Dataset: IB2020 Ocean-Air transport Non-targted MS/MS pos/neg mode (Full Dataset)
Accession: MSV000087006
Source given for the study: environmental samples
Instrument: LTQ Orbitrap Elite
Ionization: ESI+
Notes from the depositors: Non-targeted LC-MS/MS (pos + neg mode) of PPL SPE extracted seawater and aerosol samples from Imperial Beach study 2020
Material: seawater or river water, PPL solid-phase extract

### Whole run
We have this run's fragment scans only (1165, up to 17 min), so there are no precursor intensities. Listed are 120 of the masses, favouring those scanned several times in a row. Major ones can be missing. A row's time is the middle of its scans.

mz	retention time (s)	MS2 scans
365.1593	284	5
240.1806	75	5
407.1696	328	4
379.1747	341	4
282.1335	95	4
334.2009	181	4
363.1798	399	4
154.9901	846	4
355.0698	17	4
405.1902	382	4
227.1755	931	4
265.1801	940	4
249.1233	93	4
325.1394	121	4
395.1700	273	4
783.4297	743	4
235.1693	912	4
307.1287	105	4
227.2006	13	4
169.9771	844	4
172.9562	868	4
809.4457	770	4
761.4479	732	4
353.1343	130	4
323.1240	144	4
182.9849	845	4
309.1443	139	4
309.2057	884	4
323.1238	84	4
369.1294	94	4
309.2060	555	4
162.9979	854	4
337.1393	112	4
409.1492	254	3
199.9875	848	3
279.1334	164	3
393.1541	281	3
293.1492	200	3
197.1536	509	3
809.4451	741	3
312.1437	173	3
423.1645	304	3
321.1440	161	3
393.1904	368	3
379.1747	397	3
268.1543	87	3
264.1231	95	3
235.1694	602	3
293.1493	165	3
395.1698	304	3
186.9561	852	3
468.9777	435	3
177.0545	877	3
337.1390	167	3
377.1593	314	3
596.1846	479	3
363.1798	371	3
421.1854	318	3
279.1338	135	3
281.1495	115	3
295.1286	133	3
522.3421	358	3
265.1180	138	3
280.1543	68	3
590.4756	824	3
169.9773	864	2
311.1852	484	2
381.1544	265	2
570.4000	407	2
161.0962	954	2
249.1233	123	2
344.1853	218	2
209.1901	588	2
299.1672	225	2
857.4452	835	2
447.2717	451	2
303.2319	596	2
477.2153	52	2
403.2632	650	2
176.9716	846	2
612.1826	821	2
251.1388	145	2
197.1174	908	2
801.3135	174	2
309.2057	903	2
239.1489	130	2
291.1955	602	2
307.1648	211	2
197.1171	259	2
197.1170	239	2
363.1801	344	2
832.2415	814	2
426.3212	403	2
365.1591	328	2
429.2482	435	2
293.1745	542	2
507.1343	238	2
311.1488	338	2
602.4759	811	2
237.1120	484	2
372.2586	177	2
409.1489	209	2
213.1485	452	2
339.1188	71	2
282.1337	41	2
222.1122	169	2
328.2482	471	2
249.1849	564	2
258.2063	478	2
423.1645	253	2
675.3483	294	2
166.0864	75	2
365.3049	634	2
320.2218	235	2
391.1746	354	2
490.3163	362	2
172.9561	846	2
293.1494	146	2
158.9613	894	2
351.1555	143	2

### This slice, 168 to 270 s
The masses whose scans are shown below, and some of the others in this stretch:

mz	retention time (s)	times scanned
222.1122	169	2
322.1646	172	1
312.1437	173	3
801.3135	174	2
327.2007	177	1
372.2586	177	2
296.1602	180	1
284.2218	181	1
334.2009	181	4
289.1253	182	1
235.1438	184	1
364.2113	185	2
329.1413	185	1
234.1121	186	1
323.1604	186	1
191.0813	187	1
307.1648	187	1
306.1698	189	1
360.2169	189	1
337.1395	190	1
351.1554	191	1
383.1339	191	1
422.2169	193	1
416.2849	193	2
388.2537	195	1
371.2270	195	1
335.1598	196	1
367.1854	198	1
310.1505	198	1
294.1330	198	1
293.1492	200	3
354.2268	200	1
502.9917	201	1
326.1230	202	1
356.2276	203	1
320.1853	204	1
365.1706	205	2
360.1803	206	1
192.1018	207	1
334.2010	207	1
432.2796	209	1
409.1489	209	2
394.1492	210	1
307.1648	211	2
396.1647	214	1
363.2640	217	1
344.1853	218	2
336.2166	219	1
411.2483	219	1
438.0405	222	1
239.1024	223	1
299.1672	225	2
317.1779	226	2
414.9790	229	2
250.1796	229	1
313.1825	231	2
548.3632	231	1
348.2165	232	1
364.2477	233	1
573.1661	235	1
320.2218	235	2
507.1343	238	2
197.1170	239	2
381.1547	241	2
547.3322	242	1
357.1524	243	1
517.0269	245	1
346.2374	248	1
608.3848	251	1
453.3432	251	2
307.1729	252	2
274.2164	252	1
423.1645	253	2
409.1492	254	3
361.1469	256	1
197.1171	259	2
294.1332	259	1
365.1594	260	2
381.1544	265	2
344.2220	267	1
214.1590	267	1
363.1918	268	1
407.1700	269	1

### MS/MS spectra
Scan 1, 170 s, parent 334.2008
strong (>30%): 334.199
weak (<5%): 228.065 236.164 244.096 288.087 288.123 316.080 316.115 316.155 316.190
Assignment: Reads as metal adduct ion. (p = 0.58)

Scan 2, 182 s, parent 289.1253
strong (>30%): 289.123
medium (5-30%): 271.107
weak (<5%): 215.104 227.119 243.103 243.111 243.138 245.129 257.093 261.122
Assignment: Composition C11H22NaO7+; not identified further. This ion alone may not settle the call.

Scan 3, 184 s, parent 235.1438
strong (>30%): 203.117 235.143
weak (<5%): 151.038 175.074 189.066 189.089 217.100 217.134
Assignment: Mass differences fit CH4O to 203.117. Best ion formula, uncertain: C13H19N2O2+. (p = 0.84)

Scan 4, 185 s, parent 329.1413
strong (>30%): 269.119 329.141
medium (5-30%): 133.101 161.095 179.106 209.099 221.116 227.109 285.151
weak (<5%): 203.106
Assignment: Mass differences fit CO2 to 285.151, C2H4O2 to 269.119. By mass alone: 133.101 C10H13+. Tentative formulas, best first: C16H25O5S+ 0.78. Top candidate: [M+H]+ of C16H24O5S. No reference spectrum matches.

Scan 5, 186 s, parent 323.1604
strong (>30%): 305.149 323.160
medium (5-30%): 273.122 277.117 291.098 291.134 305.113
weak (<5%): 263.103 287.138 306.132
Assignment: Mass differences fit H2O to 305.149, CH4O to 291.134, C2H6O to 277.117. Fragment formulas: 305.149 C16H21N2O4+, 273.122 C15H17N2O3+. Best ion formula, uncertain: C16H23N2O5+. (p = 0.59)

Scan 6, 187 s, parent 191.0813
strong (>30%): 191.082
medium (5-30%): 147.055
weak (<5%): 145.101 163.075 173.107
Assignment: Composition C10H11N2O2+; not identified further. (p = 0.99).
Candidates for C10H10N2O2 [M+H]+, with the chance of each: 3-(2-Hydroxyethyl)quinazolin-4(3H)-one, O=c1c2ccccc2ncn1CCO, p=22%; none of these, p=78%

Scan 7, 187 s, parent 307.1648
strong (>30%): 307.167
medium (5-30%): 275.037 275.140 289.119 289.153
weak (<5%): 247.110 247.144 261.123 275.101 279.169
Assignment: Mass differences fit H2O to 289.153, CO to 279.169, C2H6O to 261.123, C2H4O2 to 247.144. C16H23N2O4+; most likely C16H22N2O4 as [M+H]+. No structure assigned. (p = 0.77)

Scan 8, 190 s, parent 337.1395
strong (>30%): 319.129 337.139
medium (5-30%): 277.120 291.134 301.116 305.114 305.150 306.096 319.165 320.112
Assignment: Mass differences fit H2O to 319.129, CH5N to 306.096, CH4O to 305.114, CH2O2 to 291.134. Best ion formula, uncertain: C16H21N2O6+. (p = 0.81)

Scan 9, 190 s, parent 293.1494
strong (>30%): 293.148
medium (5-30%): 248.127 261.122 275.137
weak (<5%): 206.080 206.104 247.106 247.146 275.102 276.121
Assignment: Fragment formulas: 276.121 C15H18NO4+, 275.137 C15H19N2O3+, 261.122 C14H17N2O3+, 248.127 C14H18NO3+. C15H21N2O4+; most likely C15H20N2O4 as [M+H]+. No structure assigned. (p = 0.74).
Candidates for C15H20N2O4 [M+H]+, with the chance of each: Bripiodionen, CC(C)C1OC(=C2C(=O)C(CC(N)=O)N=C2O)C=CC1C, p=12%; Epiderstatin, CC1CC(C)C(O)=NC1=CC(=O)CC1CC(=O)N=C(O)C1, p=9%; none of these, p=79%

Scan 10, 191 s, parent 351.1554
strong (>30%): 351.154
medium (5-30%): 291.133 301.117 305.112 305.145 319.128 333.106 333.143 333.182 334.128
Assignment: Mass differences fit NH3 to 334.128, H2O to 333.143, CH4O to 319.128, C2H6O to 305.112. Best ion formula, uncertain: C17H23N2O6+. (p = 0.75)

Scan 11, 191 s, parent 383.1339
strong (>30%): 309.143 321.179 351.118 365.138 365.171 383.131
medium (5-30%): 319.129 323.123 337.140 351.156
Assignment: Best ion formula, uncertain: C18H23O9+. The call may need more than this one scan.

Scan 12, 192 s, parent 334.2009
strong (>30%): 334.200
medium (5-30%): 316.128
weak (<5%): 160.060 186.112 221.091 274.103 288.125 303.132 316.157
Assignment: Composition C19H28NO4+; not identified further. A better scan would help confirm this.

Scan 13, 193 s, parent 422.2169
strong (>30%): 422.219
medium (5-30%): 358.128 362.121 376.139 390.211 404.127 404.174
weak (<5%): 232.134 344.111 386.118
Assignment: No confident formula. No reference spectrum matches.

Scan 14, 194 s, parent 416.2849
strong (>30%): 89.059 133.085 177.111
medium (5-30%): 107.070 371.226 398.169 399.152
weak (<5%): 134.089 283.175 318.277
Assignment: Mass differences fit C2H7N to 371.226. C18H42NO9+; most likely C18H38O9 as [M+NH4]+. No structure assigned. (p = 0.82). Class: Organooxygen compounds.
Candidates for C18H38O9 [M+NH4]+, with the chance of each: 3,6,9,12,15,18,21,24-octaoxahexacosan-1-ol, CCOCCOCCOCCOCCOCCOCCOCCOCCO, p=41%; none of these, p=59%

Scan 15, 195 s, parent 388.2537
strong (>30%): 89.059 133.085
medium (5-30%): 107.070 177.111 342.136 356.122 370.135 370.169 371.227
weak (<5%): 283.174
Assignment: Mass differences fit NH3 to 371.227. Likely Octaethylene glycol, OCCOCCOCCOCCOCCOCCOCCOCCO (C16H34O9, [M+NH4]+). (p = 0.84). Class: Organooxygen compounds.
Candidates for C16H34O9 [M+NH4]+, with the chance of each: Octaethylene glycol, OCCOCCOCCOCCOCCOCCOCCOCCO, p=84%; none of these, p=16%

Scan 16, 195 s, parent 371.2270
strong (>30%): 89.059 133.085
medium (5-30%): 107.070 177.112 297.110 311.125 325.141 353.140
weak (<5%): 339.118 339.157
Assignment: Comes out with scan 15, and the two masses fit one molecule, C16H34O9, as [M+NH4]+ there and [M+H]+ here. [M+H]+ of C16H34O9; best candidate, uncertain: Octaethylene glycol, OCCOCCOCCOCCOCCOCCOCCOCCO. A better scan would help confirm this. (p = 0.61).
Candidates for C16H34O9 [M+H]+, with the chance of each: Octaethylene glycol, OCCOCCOCCOCCOCCOCCOCCOCCO, p=61%; none of these, p=39%

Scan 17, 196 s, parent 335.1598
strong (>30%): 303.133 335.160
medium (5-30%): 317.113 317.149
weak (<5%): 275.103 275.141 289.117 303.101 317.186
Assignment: Fragment formulas: 317.149 C17H21N2O4+, 303.133 C16H19N2O4+. Composition C17H23N2O5+; not identified further. (p = 0.98)

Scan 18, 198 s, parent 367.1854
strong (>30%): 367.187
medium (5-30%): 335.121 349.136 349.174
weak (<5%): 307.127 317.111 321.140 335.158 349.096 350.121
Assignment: Mass differences fit H2O to 349.174, CH4O to 335.158. Best ion formula, uncertain: C21H28NaO4+.

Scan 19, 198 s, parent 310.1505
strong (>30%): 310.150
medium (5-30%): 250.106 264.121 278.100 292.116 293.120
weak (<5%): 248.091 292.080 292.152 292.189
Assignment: No confident formula. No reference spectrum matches.

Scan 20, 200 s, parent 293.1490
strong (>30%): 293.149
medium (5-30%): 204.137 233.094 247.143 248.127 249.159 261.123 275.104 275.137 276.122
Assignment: Mass differences fit H2O to 275.137, CO2 to 249.159, CH3NO to 248.127, CH2O2 to 247.143. Assigned product ions: 276.122 C15H18NO4+, 275.137 C15H19N2O3+, 249.159 C14H21N2O2+, 248.127 C14H18NO3+, 247.143 C14H19N2O2+, 204.137 C13H18NO+. C15H21N2O4+; most likely C15H20N2O4 as [M+H]+. No structure assigned. (p = 0.75).
Candidates for C15H20N2O4 [M+H]+, with the chance of each: Epiderstatin, CC1CC(C)C(O)=NC1=CC(=O)CC1CC(=O)N=C(O)C1, p=10%; Bripiodionen, CC(C)C1OC(=C2C(=O)C(CC(N)=O)N=C2O)C=CC1C, p=6%; none of these, p=84%

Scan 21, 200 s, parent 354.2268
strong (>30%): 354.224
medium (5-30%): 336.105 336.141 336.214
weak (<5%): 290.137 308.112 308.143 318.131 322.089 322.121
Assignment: Mass differences fit H2O to 336.214. Best ion formula, uncertain: C19H32NO5+. The call may need more than this one scan.

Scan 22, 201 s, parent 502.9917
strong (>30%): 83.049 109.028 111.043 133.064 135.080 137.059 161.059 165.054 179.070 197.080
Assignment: No confident formula. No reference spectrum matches.

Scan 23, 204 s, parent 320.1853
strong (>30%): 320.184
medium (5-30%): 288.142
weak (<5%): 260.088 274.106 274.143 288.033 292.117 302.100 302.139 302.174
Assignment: Mass differences fit H2O to 302.174, C2H6O to 274.143. No confident formula. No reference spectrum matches.

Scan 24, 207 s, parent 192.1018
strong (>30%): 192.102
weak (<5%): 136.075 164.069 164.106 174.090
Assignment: Composition C11H14NO2+; not identified further. (p = 1.00)

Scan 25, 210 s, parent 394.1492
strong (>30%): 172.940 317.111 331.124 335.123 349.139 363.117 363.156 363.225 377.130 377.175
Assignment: No confident formula. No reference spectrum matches.

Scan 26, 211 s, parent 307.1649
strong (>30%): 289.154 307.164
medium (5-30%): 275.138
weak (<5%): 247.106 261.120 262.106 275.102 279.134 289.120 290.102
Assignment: C16H23N2O4+; most likely C16H22N2O4 as [M+H]+. No structure assigned. (p = 0.87)

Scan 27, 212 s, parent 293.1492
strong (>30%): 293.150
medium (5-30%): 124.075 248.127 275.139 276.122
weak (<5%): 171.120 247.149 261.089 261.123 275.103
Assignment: C15H21N2O4+; most likely C15H20N2O4 as [M+H]+. No structure assigned. (p = 0.82).
Candidates for C15H20N2O4 [M+H]+, with the chance of each: Epiderstatin, CC1CC(C)C(O)=NC1=CC(=O)CC1CC(=O)N=C(O)C1, p=34%; Bripiodionen, CC(C)C1OC(=C2C(=O)C(CC(N)=O)N=C2O)C=CC1C, p=9%; CC1CC(C)C(O)=C(C(=N)CC2CC(=O)NC(=O)C2)C1=O, p=4%; none of these, p=53%

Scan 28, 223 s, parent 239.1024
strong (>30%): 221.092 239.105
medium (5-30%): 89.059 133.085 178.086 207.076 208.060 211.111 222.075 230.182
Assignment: Fragment formulas: 222.075 C11H12NO4+, 221.092 C11H13N2O3+, 207.076 C10H11N2O3+, 178.086 C10H12NO2+. Composition C11H15N2O4+; not identified further. (p = 1.00)

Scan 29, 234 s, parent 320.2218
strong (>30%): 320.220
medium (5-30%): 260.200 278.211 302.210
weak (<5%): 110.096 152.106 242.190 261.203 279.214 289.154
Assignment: Peaks explained: 302.210 C19H28NO2+, 278.211 C17H28NO2+, 260.200 C17H26NO+, 242.190 C17H24N+. C19H30NO3+; most likely C19H29NO3 as [M+H]+. No structure assigned. (p = 0.82)

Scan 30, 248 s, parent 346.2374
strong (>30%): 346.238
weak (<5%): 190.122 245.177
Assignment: Composition C21H32NO3+; not identified further. (p = 0.98)

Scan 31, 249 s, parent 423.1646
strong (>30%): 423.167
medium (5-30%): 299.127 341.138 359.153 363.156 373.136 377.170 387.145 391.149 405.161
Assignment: Mass differences fit 2 H2O to 387.145. Composition C21H27O9+; not identified further. A better scan would help confirm this.

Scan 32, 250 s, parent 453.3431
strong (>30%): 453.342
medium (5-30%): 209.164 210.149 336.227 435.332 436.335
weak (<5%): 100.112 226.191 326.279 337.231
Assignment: Mass differences fit H2O to 435.332. Composition C24H45N4O4+; not identified further. (p = 1.00) Class: Lactams.

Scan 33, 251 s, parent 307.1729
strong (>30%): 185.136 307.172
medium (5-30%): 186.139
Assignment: Best ion formula, uncertain: C14H27O7+. This ion alone may not settle the call. Some main peaks are unassigned, so the spectrum may be mixed.

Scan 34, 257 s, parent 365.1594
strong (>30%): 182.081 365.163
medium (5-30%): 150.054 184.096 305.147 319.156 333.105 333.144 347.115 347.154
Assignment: No confident formula. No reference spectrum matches.

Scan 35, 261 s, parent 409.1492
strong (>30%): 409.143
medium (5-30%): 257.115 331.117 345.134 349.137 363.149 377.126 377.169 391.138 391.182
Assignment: Mass differences fit H2O to 391.138, CH2O2 + H2O to 345.134. No confident formula. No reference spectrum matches.

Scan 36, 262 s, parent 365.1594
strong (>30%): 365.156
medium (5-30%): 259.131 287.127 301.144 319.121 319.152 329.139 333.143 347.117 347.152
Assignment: Reads as metal adduct ion. (p = 0.70)

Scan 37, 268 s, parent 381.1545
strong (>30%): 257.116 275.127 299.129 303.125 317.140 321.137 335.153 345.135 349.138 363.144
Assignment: Mass differences fit H2O to 363.144, 2 H2O to 345.135, CH2O2 + H2O to 317.140. Tentative formulas, best first: C20H21N4O4+ 0.68. Top candidate: [M+H]+ of C20H20N4O4. Assuming C20H21N4O4+: fragments: 363.144 C20H19N4O3+, 345.135 C20H17N4O2+, 317.140 C19H17N4O+, 257.116 C16H17O3+. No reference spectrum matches.

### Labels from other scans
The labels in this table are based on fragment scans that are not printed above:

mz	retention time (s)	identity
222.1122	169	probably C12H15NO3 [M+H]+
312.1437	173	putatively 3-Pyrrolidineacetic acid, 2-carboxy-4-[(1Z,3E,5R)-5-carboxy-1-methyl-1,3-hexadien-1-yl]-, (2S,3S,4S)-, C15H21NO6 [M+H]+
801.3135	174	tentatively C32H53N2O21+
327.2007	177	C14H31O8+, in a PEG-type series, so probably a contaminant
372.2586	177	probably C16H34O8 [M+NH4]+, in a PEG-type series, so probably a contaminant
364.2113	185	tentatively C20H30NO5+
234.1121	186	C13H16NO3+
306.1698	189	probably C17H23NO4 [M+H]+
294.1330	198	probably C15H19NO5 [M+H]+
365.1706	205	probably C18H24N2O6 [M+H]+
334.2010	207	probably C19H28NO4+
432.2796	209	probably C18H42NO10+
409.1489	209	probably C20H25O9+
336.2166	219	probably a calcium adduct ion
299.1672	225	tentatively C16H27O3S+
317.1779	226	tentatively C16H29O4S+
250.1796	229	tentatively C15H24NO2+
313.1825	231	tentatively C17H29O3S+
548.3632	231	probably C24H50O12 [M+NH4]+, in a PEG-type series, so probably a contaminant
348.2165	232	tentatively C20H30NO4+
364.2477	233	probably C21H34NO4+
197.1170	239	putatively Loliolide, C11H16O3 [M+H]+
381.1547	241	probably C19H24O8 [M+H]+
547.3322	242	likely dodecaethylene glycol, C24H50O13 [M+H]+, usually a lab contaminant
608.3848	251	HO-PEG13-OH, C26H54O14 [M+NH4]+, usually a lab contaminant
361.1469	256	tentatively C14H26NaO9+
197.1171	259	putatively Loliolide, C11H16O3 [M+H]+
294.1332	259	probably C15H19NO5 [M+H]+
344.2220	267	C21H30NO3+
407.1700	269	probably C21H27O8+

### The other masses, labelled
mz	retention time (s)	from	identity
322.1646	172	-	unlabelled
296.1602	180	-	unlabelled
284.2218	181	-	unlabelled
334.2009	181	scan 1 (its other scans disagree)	probably a metal adduct ion
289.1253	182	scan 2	probably C11H22NaO7+
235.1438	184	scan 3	tentatively C13H19N2O2+
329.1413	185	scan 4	unlabelled
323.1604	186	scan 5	tentatively C16H23N2O5+
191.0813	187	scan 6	C10H11N2O2+
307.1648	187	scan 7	probably C16H22N2O4 [M+H]+
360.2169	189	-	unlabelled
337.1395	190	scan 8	tentatively C16H21N2O6+
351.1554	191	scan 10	tentatively C17H23N2O6+
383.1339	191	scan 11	tentatively C18H23O9+
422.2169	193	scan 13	unlabelled
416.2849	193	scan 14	probably C18H38O9 [M+NH4]+, in a PEG-type series, so probably a contaminant
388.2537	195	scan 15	likely Octaethylene glycol, C16H34O9 [M+NH4]+, usually a lab contaminant
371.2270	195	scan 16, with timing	probably [M+H]+ of the molecule that gives 388.2537 (likely Octaethylene glycol), usually a lab contaminant
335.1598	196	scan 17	C17H23N2O5+
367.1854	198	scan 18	tentatively C21H28NaO4+
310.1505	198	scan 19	unlabelled
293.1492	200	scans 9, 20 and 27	probably C15H20N2O4 [M+H]+
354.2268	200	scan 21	tentatively C19H32NO5+
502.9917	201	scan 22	unlabelled
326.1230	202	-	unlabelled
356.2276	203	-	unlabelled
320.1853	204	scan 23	unlabelled
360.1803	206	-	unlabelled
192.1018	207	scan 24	C11H14NO2+
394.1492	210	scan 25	unlabelled
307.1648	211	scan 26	probably C16H22N2O4 [M+H]+
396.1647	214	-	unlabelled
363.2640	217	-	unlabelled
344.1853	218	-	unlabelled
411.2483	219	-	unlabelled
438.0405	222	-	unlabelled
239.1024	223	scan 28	C11H15N2O4+
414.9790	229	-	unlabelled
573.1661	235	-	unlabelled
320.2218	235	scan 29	probably C19H29NO3 [M+H]+
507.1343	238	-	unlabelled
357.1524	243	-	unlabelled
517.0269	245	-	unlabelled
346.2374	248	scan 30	C21H32NO3+
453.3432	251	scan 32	C24H45N4O4+
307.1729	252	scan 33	tentatively C14H27O7+ (the spectrum may be mixed)
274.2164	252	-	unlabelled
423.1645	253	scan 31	probably C21H27O9+
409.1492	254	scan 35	unlabelled
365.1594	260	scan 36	probably a metal adduct ion
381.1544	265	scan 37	unlabelled
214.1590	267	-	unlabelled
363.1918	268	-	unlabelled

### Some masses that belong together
- At 195 s, 2 masses probably come from one molecule, likely Octaethylene glycol (C16H34O9), usually a lab contaminant: 388.2537 [M+NH4]+ and 371.2270 [M+H]+.